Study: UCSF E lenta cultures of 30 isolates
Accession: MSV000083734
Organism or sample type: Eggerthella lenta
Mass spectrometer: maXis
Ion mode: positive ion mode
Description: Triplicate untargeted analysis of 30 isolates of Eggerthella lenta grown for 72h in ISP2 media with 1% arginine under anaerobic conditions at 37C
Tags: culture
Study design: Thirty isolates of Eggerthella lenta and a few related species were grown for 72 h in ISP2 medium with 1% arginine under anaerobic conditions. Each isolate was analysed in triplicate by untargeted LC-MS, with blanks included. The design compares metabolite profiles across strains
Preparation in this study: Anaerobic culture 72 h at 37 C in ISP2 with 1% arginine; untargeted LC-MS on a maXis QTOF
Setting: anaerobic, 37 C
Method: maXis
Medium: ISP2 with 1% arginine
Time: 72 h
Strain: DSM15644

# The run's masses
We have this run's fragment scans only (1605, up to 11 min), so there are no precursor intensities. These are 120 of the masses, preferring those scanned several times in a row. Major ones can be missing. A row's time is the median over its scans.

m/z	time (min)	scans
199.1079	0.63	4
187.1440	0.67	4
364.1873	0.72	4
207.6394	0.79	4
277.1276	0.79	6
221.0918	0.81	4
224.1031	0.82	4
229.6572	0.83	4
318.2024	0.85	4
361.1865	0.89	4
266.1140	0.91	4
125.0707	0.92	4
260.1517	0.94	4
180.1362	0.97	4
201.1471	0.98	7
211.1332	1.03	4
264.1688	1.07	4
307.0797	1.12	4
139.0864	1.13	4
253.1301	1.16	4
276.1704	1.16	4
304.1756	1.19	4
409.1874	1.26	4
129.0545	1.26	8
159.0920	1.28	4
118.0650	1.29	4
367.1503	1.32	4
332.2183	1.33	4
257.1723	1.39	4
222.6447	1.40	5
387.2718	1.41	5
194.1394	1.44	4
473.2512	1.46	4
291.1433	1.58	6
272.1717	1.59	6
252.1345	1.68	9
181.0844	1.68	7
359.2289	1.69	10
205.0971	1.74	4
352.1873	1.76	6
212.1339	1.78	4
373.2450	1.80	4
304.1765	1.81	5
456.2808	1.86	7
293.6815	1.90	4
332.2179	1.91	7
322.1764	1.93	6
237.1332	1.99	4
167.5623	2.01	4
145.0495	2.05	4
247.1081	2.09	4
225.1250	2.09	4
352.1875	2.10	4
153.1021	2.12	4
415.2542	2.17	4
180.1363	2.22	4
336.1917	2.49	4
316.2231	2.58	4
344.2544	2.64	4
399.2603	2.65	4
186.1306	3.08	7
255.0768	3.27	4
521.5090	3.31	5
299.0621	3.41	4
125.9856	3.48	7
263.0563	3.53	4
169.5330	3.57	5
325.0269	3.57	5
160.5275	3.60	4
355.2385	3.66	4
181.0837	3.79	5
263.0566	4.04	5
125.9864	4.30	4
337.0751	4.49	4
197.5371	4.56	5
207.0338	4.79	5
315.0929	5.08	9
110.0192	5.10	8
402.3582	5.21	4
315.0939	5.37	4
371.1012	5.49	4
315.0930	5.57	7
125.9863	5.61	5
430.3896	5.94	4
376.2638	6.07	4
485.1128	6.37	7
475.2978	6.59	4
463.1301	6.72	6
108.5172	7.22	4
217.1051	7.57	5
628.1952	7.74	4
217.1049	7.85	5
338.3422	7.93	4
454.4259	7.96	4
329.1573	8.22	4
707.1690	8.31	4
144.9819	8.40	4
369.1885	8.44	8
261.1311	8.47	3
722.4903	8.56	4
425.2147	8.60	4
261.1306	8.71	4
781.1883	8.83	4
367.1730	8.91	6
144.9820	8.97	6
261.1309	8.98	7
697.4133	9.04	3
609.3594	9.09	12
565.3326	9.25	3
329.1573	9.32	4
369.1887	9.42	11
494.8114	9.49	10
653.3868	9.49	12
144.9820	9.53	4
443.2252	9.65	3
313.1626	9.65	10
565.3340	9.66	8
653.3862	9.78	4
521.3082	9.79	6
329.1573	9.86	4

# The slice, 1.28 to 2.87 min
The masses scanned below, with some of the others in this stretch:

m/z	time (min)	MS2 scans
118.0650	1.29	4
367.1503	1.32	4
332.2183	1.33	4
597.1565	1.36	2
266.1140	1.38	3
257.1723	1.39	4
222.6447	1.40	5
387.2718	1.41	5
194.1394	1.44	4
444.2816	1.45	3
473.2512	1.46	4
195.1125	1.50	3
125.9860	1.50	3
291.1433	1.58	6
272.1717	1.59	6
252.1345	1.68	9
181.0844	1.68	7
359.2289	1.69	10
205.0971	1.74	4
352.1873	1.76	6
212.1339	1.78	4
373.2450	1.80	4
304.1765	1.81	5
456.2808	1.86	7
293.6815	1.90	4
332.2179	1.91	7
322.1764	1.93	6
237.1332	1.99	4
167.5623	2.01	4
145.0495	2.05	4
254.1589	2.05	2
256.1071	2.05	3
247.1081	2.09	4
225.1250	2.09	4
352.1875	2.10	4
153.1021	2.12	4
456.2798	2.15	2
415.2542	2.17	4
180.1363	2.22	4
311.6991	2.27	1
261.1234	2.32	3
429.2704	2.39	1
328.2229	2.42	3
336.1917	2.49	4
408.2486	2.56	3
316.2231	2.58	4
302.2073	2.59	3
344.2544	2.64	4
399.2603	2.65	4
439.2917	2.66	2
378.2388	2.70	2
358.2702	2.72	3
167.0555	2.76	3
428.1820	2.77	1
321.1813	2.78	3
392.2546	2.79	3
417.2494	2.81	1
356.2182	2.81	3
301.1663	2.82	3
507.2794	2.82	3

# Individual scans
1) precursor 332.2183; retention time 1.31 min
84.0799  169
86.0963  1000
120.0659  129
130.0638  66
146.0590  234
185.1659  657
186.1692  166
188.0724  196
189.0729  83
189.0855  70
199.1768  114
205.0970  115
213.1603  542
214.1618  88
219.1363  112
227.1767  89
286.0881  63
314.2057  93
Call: C15H30N3O5+; most likely C15H29N3O5 as [M+H]+. No structure assigned. (p = 0.96).
Fragment ions:
- 84.0799: C5H10N+
- 86.0963: C5H12N+
- 120.0659: C4H10NO3+
- 185.1659: C10H21N2O+
- 213.1603: C11H21N2O2+
- 219.1363: C12H17N3O+•
- 227.1767: C12H23N2O2+

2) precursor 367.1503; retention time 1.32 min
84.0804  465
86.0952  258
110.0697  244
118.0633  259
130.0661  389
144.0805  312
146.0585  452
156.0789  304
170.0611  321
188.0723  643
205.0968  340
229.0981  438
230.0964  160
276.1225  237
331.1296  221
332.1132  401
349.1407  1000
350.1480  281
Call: C17H23N2O7+; most likely C17H22N2O7 as [M+H]+. No structure assigned. (p = 0.98).
Fragment ions:
- 84.0804: C5H10N+
- 130.0661: C9H8N+
- 144.0805: C10H10N+
- 170.0611: C11H8NO+
- 205.0968: C11H13N2O2+
- 229.0981: C13H13N2O2+
- 276.1225: C15H18NO4+
- 331.1296: C17H19N2O5+
- 332.1132: C17H18NO6+
- 349.1407: C17H21N2O6+
- 350.1480: C17H22N2O6+•
Chance of each structure for C17H22N2O7 [M+H]+:
- 1-beta-D-Glucopyranosyl-L-tryptophan, NC(Cc1cn(C2OC(CO)C(O)C(O)C2O)c2ccccc12)C(=O)O (0.45)
- Tryptophan 2-C-mannoside, NC(Cc1c(C2OC(CO)C(O)C(O)C2O)[nH]c2ccccc12)C(=O)O (0.08)
- NC(Cc1c[nH]c2ccccc12)C(=O)OC1C(O)OC(CO)C(O)C1O (0.05)
- NC(Cc1c[nH]c2ccccc12)C(=O)OC1C(O)C(O)OC(CO)C1O (0.04)
- O=C(O)C(Cc1c[nH]c2ccccc12)NC1OC(CO)C(O)C(O)C1O (0.04)
- something else (0.34)

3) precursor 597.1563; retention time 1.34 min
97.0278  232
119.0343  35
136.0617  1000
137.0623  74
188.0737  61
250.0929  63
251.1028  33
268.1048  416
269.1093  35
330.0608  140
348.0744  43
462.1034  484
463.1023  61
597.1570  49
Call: C20H26N10O10P+; most likely C20H25N10O10P as [M+H]+. No structure assigned. (p = 0.98).
Fragment ions:
- 97.0278: C5H5O2+
- 597.1570: precursor
Chance of each structure for C20H25N10O10P [M+H]+:
- Nc1ncnc2c1ncn2C1OC(COP(=O)(O)OC2C(CO)OC(n3cnc4c(N)ncnc43)C2O)C(O)C1O (0.46)
- Nc1ncnc2c1ncn2C1OC(COP(=O)(O)OC2C(O)C(CO)OC2n2cnc3c(N)ncnc32)C(O)C1O (0.18)
- Nc1ncnc2c1ncn2C1OC(COP(=O)(O)OCC2OC(n3cnc4c(N)ncnc43)C(O)C2O)C(O)C1O (0.03)
- Nc1ncnc2c1ncn2C1OC(CO)C(OP(=O)(O)OC2C(CO)OC(n3cnc4c(N)ncnc43)C2O)C1O (0.03)
- something else (0.30)

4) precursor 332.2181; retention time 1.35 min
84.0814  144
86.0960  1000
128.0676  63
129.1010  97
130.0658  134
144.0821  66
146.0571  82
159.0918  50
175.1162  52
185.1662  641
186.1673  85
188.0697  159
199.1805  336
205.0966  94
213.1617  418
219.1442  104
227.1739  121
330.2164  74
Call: C15H30N3O5+; most likely C15H29N3O5 as [M+H]+. No structure assigned. (p = 0.96).
Fragment ions:
- 84.0814: C5H10N+
- 86.0960: C5H12N+
- 130.0658: C9H8N+
- 144.0821: C10H10N+
- 146.0571: C4H8N3O3+
- 159.0918: C10H11N2+
- 185.1662: C10H21N2O+
- 199.1805: C11H23N2O+

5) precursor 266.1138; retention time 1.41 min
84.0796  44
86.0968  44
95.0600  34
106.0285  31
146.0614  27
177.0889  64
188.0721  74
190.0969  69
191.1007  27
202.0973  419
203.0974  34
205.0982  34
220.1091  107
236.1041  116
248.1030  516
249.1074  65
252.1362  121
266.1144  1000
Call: Ion formula C12H16N3O4+; adduct and structure open. (p = 0.99).
Fragment ions:
- 86.0968: C5H12N+
- 95.0600: C5H7N2+
- 106.0285: C6H4NO+
- 177.0889: C9H11N3O+•
- 188.0721: C11H10NO2+
- 190.0969: C10H12N3O+
- 202.0973: C11H12N3O+
- 205.0982: C11H13N2O2+
- 220.1091: C11H14N3O2+
- 236.1041: C11H14N3O3+
- 248.1030: C12H14N3O3+
- 266.1144: precursor

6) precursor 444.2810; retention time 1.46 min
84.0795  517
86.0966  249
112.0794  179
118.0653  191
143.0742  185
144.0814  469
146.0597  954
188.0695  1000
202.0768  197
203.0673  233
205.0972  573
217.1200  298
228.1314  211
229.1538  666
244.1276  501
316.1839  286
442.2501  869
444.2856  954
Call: C20H38N5O6+; most likely C20H37N5O6 as [M+H]+. No structure assigned. (p = 0.92).
Fragment ions:
- 86.0966: C5H12N+
- 118.0653: C8H8N+
- 143.0742: C10H9N+•
- 144.0814: C10H10N+
- 146.0597: C9H8NO+
- 188.0695: C9H8N4O+•
- 202.0768: C16H10+•
- 203.0673: C7H11N2O5+
- 205.0972: C11H13N2O2+
- 217.1200: C9H17N2O4+
- 228.1314: C5H18N5O5+
- 444.2856: precursor

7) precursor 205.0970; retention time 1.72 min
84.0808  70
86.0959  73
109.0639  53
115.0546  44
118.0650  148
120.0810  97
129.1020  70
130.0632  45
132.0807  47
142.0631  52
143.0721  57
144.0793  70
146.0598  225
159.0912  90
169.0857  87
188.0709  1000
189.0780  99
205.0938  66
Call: Tentative: Tryptophan (C11H12N2O2, [M+H]+), OC(=O)C(N)Cc1c[nH]c2ccccc12, or a close isomer. Ambiguous: O=C(O)CNCc1c[nH]c2ccccc12 fits too. (Organoheterocyclic compounds > Indoles and derivatives).
Fragment ions:
- 115.0546: C9H7+
- 118.0650: C8H8N+
- 132.0807: C9H10N+
- 146.0598: C9H8NO+
- 159.0912: C10H11N2+
- 188.0709: C11H10NO2+

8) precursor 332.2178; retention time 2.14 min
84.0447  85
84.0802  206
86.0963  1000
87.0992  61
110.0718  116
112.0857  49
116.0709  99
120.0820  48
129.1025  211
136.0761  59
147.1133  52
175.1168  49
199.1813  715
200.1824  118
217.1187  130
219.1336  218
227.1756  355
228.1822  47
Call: C15H30N3O5+; most likely C15H29N3O5 as [M+H]+. No structure assigned. (p = 0.98).
Fragment ions:
- 84.0447: C4H6NO+
- 84.0802: C5H10N+
- 86.0963: C5H12N+
- 110.0718: C5H8N3+
- 116.0709: C5H10NO2+
- 120.0820: C8H10N+
- 129.1025: C6H13N2O+
- 136.0761: C8H10NO+
- 147.1133: C6H15N2O2+
- 199.1813: C11H23N2O+
- 217.1187: C9H17N2O4+
- 219.1336: C9H19N2O4+
- 227.1756: C12H23N2O2+

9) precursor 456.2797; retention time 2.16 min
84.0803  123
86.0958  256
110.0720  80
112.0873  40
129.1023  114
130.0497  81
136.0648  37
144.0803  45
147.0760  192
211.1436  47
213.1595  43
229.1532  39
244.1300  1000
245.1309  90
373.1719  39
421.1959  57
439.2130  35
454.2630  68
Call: C21H38N5O6+; most likely C21H37N5O6 as [M+H]+. No structure assigned. (p = 0.96).
Fragment ions:
- 84.0803: C5H10N+
- 86.0958: C5H12N+
- 110.0720: C5H8N3+
- 112.0873: C5H10N3+
- 129.1023: C6H13N2O+
- 130.0497: C5H8NO3+
- 144.0803: C10H10N+
- 147.0760: C5H11N2O3+
- 211.1436: C11H19N2O2+
- 213.1595: C11H21N2O2+
- 244.1300: C10H18N3O4+

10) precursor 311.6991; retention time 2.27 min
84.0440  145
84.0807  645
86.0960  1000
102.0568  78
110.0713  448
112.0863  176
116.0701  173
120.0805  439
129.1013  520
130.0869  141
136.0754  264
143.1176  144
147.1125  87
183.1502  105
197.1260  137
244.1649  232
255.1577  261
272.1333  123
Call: Low-mass fragments fit 86.0960 C5H12N+, 84.0807 C5H10N+, 84.0440 C4H6NO+. Often a marker: 86.0960 (leucine or isoleucine immonium), 84.0807 (lysine or pipecolate immonium); isomers are possible. Formula: undetermined. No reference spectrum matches.

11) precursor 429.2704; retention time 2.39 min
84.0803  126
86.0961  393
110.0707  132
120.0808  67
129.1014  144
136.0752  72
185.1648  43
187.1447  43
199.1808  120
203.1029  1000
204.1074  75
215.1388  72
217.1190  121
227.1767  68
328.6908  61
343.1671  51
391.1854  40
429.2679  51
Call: C20H37N4O6+; most likely C20H36N4O6 as [M+H]+. No structure assigned. (p = 0.91). Likely class: Polypeptides.
Fragment ions:
- 84.0803: C5H10N+
- 86.0961: C5H12N+
- 110.0707: C5H8N3+
- 120.0808: C8H10N+
- 136.0752: C8H10NO+
- 185.1648: C10H21N2O+
- 187.1447: C9H19N2O2+
- 199.1808: C11H23N2O+
- 203.1029: C8H15N2O4+
- 215.1388: C10H19N2O3+
- 217.1190: C9H17N2O4+
- 227.1767: C12H23N2O2+
- 429.2679: precursor

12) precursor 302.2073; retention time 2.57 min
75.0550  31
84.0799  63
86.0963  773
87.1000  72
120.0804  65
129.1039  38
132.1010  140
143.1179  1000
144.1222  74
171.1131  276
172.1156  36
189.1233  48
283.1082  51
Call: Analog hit: Gly-Ile | CCC(C)C(NC(=O)CN)C(=O)O | [M+H]+ | delta +113.0841 | +C6H11NO. That gives C14H27N3O4 ([M+H]+). The link is tentative.
Fragment ions:
- 75.0550: C2H7N2O+
- 84.0799: C5H10N+
- 86.0963: C5H12N+
- 120.0804: C8H10N+
- 143.1179: C7H15N2O+
- 171.1131: C8H15N2O2+
- 189.1233: C8H17N2O3+

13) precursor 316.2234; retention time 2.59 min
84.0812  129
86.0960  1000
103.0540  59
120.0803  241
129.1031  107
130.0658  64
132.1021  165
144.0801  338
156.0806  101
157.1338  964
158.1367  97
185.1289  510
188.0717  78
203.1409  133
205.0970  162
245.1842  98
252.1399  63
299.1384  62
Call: C15H30N3O4+; most likely C15H29N3O4 as [M+H]+. No structure assigned. (p = 0.98).
Fragment ions:
- 84.0812: C5H10N+
- 86.0960: C5H12N+
- 103.0540: C8H7+
- 120.0803: C8H10N+
- 129.1031: C6H13N2O+
- 130.0658: C9H8N+
- 132.1021: C6H14NO2+
- 144.0801: C10H10N+
- 156.0806: C11H10N+
- 157.1338: C8H17N2O+
- 185.1289: C9H17N2O2+
- 203.1409: C12H17N3+•

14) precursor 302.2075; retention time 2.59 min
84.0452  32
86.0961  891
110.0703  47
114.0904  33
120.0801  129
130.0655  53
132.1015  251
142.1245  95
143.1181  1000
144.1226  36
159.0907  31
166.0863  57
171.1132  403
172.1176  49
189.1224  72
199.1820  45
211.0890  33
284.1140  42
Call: C14H28N3O4+; most likely C14H27N3O4 as [M+H]+. No structure assigned. (p = 0.95).
Fragment ions:
- 86.0961: C5H12N+
- 120.0801: C8H10N+
- 130.0655: C9H8N+
- 132.1015: C6H14NO2+
- 143.1181: C7H15N2O+
- 166.0863: C9H12NO2+
- 171.1132: C8H15N2O2+
- 199.1820: C11H23N2O+
Chance of each structure for C14H27N3O4 [M+H]+:
- Gly-Ile-Ile, CCC(C)C(NC(=O)C(NC(=O)CN)C(C)CC)C(=O)O (0.17)
- Gly-Leu-Ile, CCC(C)C(NC(=O)C(CC(C)C)NC(=O)CN)C(=O)O (0.05)
- Gly-Ile-Leu, CCC(C)C(NC(=O)CN)C(=O)NC(CC(C)C)C(=O)O (0.04)
- something else (0.74)

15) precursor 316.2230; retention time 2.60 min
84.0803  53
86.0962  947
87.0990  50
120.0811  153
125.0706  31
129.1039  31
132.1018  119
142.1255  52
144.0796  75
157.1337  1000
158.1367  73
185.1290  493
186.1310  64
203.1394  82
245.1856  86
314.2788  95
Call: C15H30N3O4+; most likely C15H29N3O4 as [M+H]+. No structure assigned. (p = 0.96).
Fragment ions:
- 84.0803: C5H10N+
- 86.0962: C5H12N+
- 120.0811: C8H10N+
- 132.1018: C6H14NO2+
- 157.1337: C8H17N2O+
- 185.1290: C9H17N2O2+
- 203.1394: C9H19N2O3+
- 245.1856: C12H25N2O3+
Chance of each structure for C15H29N3O4 [M+H]+:
- Ala-Ile-Ile, CCC(C)C(NC(=O)C(NC(=O)C(C)N)C(C)CC)C(=O)O (0.08)
- Ala-Ile-Leu, CCC(C)C(NC(=O)C(C)N)C(=O)NC(CC(C)C)C(=O)O (0.06)
- Ala-Leu-Ile, CCC(C)C(NC(=O)C(CC(C)C)NC(=O)C(C)N)C(=O)O (0.05)
- Ala-Leu-Leu, CC(C)CC(NC(=O)C(CC(C)C)NC(=O)C(C)N)C(=O)O (0.03)
- something else (0.78)

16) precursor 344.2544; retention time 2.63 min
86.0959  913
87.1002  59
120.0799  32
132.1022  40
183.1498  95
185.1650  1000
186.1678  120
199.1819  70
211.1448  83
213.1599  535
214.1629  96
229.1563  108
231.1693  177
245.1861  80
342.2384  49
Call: C17H34N3O4+; most likely C17H33N3O4 as [M+H]+. No structure assigned. (p = 0.98).
Fragment ions:
- 86.0959: C5H12N+
- 183.1498: C10H19N2O+
- 185.1650: C10H21N2O+
- 199.1819: C11H23N2O+
- 211.1448: C11H19N2O2+
- 213.1599: C11H21N2O2+
- 229.1563: C11H21N2O3+
- 245.1861: C12H25N2O3+

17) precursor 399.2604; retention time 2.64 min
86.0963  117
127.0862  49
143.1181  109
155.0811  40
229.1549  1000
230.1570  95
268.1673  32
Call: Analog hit: diprotin A | CCC(C)C(N)C(=O)N1CCCC1C(=O)NC(C(=O)O)C(C)CC | [M+H]+ | delta +57.0215 | +C2H3NO. Formula C19H34N4O5, [M+H]+. Treat the relationship as a lead only.
Fragment ions:
- 86.0963: C5H12N+
- 127.0862: C6H11N2O+
- 143.1181: C7H15N2O+
- 155.0811: C7H11N2O2+
- 229.1549: C11H21N2O3+

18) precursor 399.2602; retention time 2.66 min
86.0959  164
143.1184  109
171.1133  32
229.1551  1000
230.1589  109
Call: C19H35N4O5+; most likely C19H34N4O5 as [M+H]+. No structure assigned. (p = 1.00). Likely class: Polypeptides.
Fragment ions:
- 86.0959: C5H12N+
- 143.1184: C7H15N2O+
- 229.1551: C11H21N2O3+

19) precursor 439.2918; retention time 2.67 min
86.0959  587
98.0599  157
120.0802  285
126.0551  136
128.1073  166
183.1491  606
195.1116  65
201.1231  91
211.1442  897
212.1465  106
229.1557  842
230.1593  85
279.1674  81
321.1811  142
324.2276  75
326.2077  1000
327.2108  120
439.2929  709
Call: C22H39N4O5+; most likely C22H38N4O5 as [M+H]+. No structure assigned. (p = 0.94).
Fragment ions:
- 86.0959: C5H12N+
- 98.0599: C5H8NO+
- 120.0802: C8H10N+
- 126.0551: C6H8NO2+
- 128.1073: C7H14NO+
- 183.1491: C10H19N2O+
- 201.1231: C9H17N2O3+
- 211.1442: C11H19N2O2+
- 229.1557: C11H21N2O3+
- 279.1674: C10H23N4O5+
- 321.1811: C17H25N2O4+
- 324.2276: C17H30N3O3+
- 326.2077: C16H28N3O4+
- 439.2929: precursor
Chance of each structure for C22H38N4O5 [M+H]+:
- CC(C)CC(N)C(=O)N1CCCC1C(=O)N1CCCC1C(=O)NC(CC(C)C)C(=O)O (0.09)
- CCC(C)C(N)C(=O)N1CCCC1C(=O)N1CCCC1C(=O)NC(CC(C)C)C(=O)O (in silico) (0.07)
- CCC(C)C(NC(=O)C1CCCN1C(=O)C1CCCN1C(=O)C(N)CC(C)C)C(=O)O (in silico) (0.04)
- CCC(C)C(N)C(=O)N1CCCC1C(=O)N1CCCC1C(=O)NC(C(=O)O)C(C)CC (in silico) (0.04)
- something else (0.76)

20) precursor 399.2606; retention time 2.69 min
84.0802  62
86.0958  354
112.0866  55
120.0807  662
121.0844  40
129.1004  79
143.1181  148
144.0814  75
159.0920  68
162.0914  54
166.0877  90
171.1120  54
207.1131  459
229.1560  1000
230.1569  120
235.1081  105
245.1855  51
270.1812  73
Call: C19H35N4O5+; most likely C19H34N4O5 as [M+H]+. No structure assigned. (p = 0.95). Likely class: Polypeptides.
Fragment ions:
- 84.0802: C5H10N+
- 86.0958: C5H12N+
- 112.0866: C5H10N3+
- 120.0807: C8H10N+
- 143.1181: C7H15N2O+
- 144.0814: C10H10N+
- 159.0920: C10H11N2+
- 162.0914: C10H12NO+
- 171.1120: C8H15N2O2+
- 207.1131: C11H15N2O2+
- 229.1560: C11H21N2O3+
- 245.1855: C12H25N2O3+
- 270.1812: C13H24N3O3+

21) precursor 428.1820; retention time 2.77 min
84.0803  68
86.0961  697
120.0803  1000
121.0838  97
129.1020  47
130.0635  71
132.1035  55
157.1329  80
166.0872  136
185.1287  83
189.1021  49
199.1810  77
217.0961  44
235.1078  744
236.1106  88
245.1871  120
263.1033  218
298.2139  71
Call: Tentatively Asp-Phe-Phe, NC(CC(=O)O)C(=O)NC(Cc1ccccc1)C(=O)NC(Cc1ccccc1)C(=O)O or a related isomer (C22H25N3O6, [M+H]+). (p = 0.51).
Fragment ions:
- 84.0803: C5H10N+
- 86.0961: C5H12N+
- 120.0803: C8H10N+
- 129.1020: C6H13N2O+
- 157.1329: C8H17N2O+
- 166.0872: C9H12NO2+
- 185.1287: C9H17N2O2+
- 189.1021: C11H13N2O+
- 235.1078: C12H15N2O3+
- 263.1033: C13H15N2O4+

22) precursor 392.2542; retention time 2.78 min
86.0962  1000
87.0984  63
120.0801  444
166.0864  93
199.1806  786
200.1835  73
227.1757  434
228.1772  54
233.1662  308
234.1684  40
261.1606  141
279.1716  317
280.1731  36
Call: C21H34N3O4+; most likely C21H33N3O4 as [M+H]+. No structure assigned. (p = 1.00).
Fragment ions:
- 86.0962: C5H12N+
- 120.0801: C8H10N+
- 166.0864: C9H12NO2+
- 199.1806: C11H23N2O+
- 227.1757: C12H23N2O2+
- 233.1662: C14H21N2O+
- 261.1606: C15H21N2O2+
- 279.1716: C15H23N2O3+
Chance of each structure for C21H33N3O4 [M+H]+:
- Leu-Leu-Phe, CC(C)CC(N)C(=O)NC(CC(C)C)C(=O)NC(Cc1ccccc1)C(=O)O (0.14)
- Ile-Leu-Phe, CCC(C)C(N)C(=O)NC(CC(C)C)C(=O)NC(Cc1ccccc1)C(=O)O (0.05)
- Ile-Ile-Phe, CCC(C)C(N)C(=O)NC(C(=O)NC(Cc1ccccc1)C(=O)O)C(C)CC (0.04)
- Leu-Ile-Phe, CCC(C)C(NC(=O)C(N)CC(C)C)C(=O)NC(Cc1ccccc1)C(=O)O (0.03)
- something else (0.74)

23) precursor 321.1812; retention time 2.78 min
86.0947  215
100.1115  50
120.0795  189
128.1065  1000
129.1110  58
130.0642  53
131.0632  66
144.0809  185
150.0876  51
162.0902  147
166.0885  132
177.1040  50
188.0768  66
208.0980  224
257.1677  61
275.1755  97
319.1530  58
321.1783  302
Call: C17H25N2O4+; most likely C17H24N2O4 as [M+H]+. No structure assigned. A better scan would help confirm this. (p = 0.77).
Fragment ions:
- 100.1115: C6H14N+
- 128.1065: C7H14NO+
- 144.0809: C10H10N+
- 208.0980: C11H14NO3+
- 275.1755: C16H23N2O2+
- 321.1783: precursor

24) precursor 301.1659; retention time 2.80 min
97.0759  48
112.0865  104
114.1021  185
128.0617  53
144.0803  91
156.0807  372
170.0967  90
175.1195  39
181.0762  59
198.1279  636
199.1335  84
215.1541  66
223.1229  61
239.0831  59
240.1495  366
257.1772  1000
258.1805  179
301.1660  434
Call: Tentative composition C16H21N4O2+. (p = 0.58).
Fragment ions:
- 97.0759: C5H9N2+
- 112.0865: C5H10N3+
- 114.1021: C5H12N3+
- 144.0803: C10H10N+
- 156.0807: C11H10N+
- 170.0967: C12H12N+
- 181.0762: C12H9N2+
- 198.1279: C14H16N+
- 215.1541: C14H19N2+
- 223.1229: C15H15N2+
- 240.1495: C15H18N3+
- 257.1772: C15H21N4+
- 301.1660: precursor

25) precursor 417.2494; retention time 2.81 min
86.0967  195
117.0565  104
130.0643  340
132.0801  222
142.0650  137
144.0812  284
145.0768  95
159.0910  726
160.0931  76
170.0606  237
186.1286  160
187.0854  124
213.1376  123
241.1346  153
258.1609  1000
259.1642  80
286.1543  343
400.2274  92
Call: Tentatively CCC(C)C(NC(=O)C(NC(=O)C(N)Cc1c[nH]c2ccccc12)C(C)C)C(=O)O or a related isomer (C22H32N4O4, [M+H]+). (p = 0.52).
Fragment ions:
- 86.0967: C5H12N+
- 117.0565: C8H7N+•
- 132.0801: C9H10N+
- 142.0650: C10H8N+
- 144.0812: C10H10N+
- 145.0768: C9H9N2+
- 159.0910: C10H11N2+
- 170.0606: C11H8NO+
- 186.1286: C13H16N+
- 241.1346: C15H17N2O+
- 258.1609: C15H20N3O+
- 286.1543: C16H20N3O2+
Chance of each structure for C22H32N4O4 [M+H]+:
- CCC(C)C(NC(=O)C(NC(=O)C(N)Cc1c[nH]c2ccccc12)C(C)C)C(=O)O (0.37)
- CC(C)CC(NC(=O)C(NC(=O)C(N)Cc1c[nH]c2ccccc12)C(C)C)C(=O)O (0.17)
- something else (0.46)

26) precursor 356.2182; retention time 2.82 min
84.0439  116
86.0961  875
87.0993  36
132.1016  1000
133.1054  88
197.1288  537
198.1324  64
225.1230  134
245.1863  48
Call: Ion formula C17H30N3O5+; adduct and structure open. (p = 1.00).
Fragment ions:
- 84.0439: C4H6NO+
- 86.0961: C5H12N+
- 132.1016: C6H14NO2+
- 197.1288: C10H17N2O2+
- 225.1230: C11H17N2O3+
- 245.1863: C12H25N2O3+

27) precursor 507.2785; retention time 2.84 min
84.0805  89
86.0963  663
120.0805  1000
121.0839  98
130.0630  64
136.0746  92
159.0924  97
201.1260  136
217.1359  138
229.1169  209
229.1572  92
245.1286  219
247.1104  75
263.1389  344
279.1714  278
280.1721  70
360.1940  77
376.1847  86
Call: Low-mass fragments fit 120.0805 C8H10N+, 86.0963 C5H12N+, 84.0805 C5H10N+. Often a marker: 120.0805 (phenylalanine immonium), 86.0963 (leucine or isoleucine immonium); isomers are possible. Formula: undetermined. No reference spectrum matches.

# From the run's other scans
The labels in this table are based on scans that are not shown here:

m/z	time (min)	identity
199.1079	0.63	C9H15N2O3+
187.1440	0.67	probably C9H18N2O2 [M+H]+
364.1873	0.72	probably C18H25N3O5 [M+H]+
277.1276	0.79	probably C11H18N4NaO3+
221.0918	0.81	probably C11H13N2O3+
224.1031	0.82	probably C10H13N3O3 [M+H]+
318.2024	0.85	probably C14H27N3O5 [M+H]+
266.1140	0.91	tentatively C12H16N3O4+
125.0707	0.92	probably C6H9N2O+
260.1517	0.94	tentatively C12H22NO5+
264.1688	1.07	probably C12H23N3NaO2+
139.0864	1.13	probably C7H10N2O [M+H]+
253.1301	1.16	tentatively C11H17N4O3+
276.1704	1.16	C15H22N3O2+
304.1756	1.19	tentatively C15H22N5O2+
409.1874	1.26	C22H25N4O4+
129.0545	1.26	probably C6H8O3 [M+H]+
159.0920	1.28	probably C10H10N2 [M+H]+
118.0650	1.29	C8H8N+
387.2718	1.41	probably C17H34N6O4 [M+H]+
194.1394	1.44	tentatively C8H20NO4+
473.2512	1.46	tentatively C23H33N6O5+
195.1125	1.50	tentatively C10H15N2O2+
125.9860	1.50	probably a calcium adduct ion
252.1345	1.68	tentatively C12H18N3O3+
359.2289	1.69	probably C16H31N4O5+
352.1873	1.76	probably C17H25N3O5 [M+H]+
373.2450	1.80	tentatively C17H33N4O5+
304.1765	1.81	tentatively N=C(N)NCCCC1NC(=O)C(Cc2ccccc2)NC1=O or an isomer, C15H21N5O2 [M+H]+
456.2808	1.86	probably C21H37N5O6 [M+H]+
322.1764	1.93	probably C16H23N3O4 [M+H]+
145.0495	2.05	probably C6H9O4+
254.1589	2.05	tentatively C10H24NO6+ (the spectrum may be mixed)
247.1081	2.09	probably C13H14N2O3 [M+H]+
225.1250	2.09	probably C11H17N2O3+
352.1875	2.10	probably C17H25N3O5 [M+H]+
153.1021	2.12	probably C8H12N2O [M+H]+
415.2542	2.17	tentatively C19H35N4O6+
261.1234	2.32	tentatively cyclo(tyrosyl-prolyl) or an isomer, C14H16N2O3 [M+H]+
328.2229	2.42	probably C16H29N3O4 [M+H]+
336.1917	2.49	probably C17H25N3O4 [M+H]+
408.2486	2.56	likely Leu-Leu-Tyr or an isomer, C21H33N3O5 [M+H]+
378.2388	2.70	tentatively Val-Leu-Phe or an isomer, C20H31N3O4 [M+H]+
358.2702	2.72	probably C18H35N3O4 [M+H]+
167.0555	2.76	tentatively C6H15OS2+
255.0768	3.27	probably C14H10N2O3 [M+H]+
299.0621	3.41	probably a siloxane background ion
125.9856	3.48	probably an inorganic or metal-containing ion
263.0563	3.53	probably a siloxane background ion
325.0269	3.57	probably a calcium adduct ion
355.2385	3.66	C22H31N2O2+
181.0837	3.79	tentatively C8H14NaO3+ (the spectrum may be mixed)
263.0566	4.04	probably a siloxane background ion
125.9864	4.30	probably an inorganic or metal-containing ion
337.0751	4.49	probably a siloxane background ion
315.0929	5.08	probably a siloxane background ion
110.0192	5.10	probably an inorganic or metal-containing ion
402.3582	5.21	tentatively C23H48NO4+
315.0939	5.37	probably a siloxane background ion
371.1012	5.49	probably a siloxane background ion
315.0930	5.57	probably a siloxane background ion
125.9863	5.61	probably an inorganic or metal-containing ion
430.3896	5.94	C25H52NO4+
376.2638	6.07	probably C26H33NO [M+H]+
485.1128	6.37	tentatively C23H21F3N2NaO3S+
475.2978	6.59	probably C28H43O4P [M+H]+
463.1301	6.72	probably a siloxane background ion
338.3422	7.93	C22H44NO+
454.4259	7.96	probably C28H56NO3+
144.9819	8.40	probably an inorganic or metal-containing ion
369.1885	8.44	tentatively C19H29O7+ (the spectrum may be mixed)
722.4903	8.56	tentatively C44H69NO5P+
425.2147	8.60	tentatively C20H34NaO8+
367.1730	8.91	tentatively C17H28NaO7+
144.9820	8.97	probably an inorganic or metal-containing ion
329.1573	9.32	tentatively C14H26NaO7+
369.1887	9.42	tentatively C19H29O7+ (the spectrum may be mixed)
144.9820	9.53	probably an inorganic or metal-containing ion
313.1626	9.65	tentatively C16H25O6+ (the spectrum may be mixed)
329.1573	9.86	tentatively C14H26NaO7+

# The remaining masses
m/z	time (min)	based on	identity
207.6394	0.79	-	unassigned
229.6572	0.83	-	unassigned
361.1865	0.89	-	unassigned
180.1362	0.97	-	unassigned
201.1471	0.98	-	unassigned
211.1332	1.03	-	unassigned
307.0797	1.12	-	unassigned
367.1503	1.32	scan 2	probably C17H22N2O7 [M+H]+
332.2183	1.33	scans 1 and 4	probably C15H29N3O5 [M+H]+
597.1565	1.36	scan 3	probably C20H25N10O10P [M+H]+
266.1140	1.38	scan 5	C12H16N3O4+
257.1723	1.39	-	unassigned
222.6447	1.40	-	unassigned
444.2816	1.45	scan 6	probably C20H37N5O6 [M+H]+
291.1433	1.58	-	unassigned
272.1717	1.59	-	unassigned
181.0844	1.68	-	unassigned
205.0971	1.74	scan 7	tentatively Tryptophan or an isomer, C11H12N2O2 [M+H]+
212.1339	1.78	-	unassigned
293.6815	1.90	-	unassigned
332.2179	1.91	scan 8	probably C15H29N3O5 [M+H]+
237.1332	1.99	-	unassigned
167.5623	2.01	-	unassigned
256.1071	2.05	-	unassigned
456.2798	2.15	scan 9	probably C21H37N5O6 [M+H]+
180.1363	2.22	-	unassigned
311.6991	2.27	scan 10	unassigned
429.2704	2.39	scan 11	probably C20H36N4O6 [M+H]+
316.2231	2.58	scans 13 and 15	probably C15H29N3O4 [M+H]+
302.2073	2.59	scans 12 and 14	probably C14H27N3O4 [M+H]+
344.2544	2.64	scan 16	probably C17H33N3O4 [M+H]+
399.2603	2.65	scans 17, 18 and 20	probably C19H34N4O5 [M+H]+
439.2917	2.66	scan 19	probably C22H38N4O5 [M+H]+
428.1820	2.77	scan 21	tentatively Asp-Phe-Phe or an isomer, C22H25N3O6 [M+H]+
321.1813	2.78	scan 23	probably C17H24N2O4 [M+H]+
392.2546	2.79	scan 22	probably C21H33N3O4 [M+H]+
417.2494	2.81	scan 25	tentatively CCC(C)C(NC(=O)C(NC(=O)C(N)Cc1c[nH]c2ccccc12)C(C)C)C(=O)O or an isomer, C22H32N4O4 [M+H]+
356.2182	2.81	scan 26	C17H30N3O5+
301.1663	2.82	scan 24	tentatively C16H21N4O2+
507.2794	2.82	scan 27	unassigned
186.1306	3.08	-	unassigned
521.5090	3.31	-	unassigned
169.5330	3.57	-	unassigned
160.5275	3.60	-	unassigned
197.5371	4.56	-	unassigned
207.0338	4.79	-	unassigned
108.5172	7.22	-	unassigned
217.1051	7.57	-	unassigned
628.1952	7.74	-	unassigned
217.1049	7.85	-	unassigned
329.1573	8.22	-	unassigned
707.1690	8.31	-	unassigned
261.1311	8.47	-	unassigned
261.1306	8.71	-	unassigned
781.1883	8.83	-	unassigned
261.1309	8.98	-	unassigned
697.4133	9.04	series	likely an ethoxylated polymer, one of a series with steps of C2H4O
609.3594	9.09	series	likely an ethoxylated polymer, one of a series with steps of C2H4O
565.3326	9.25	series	likely an ethoxylated polymer, one of a series with steps of C2H4O
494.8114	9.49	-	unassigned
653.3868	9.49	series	likely an ethoxylated polymer, one of a series with steps of C2H4O
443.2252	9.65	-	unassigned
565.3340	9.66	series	likely an ethoxylated polymer, one of a series with steps of C2H4O
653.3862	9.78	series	likely an ethoxylated polymer, one of a series with steps of C2H4O
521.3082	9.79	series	likely an ethoxylated polymer, one of a series with steps of C2H4O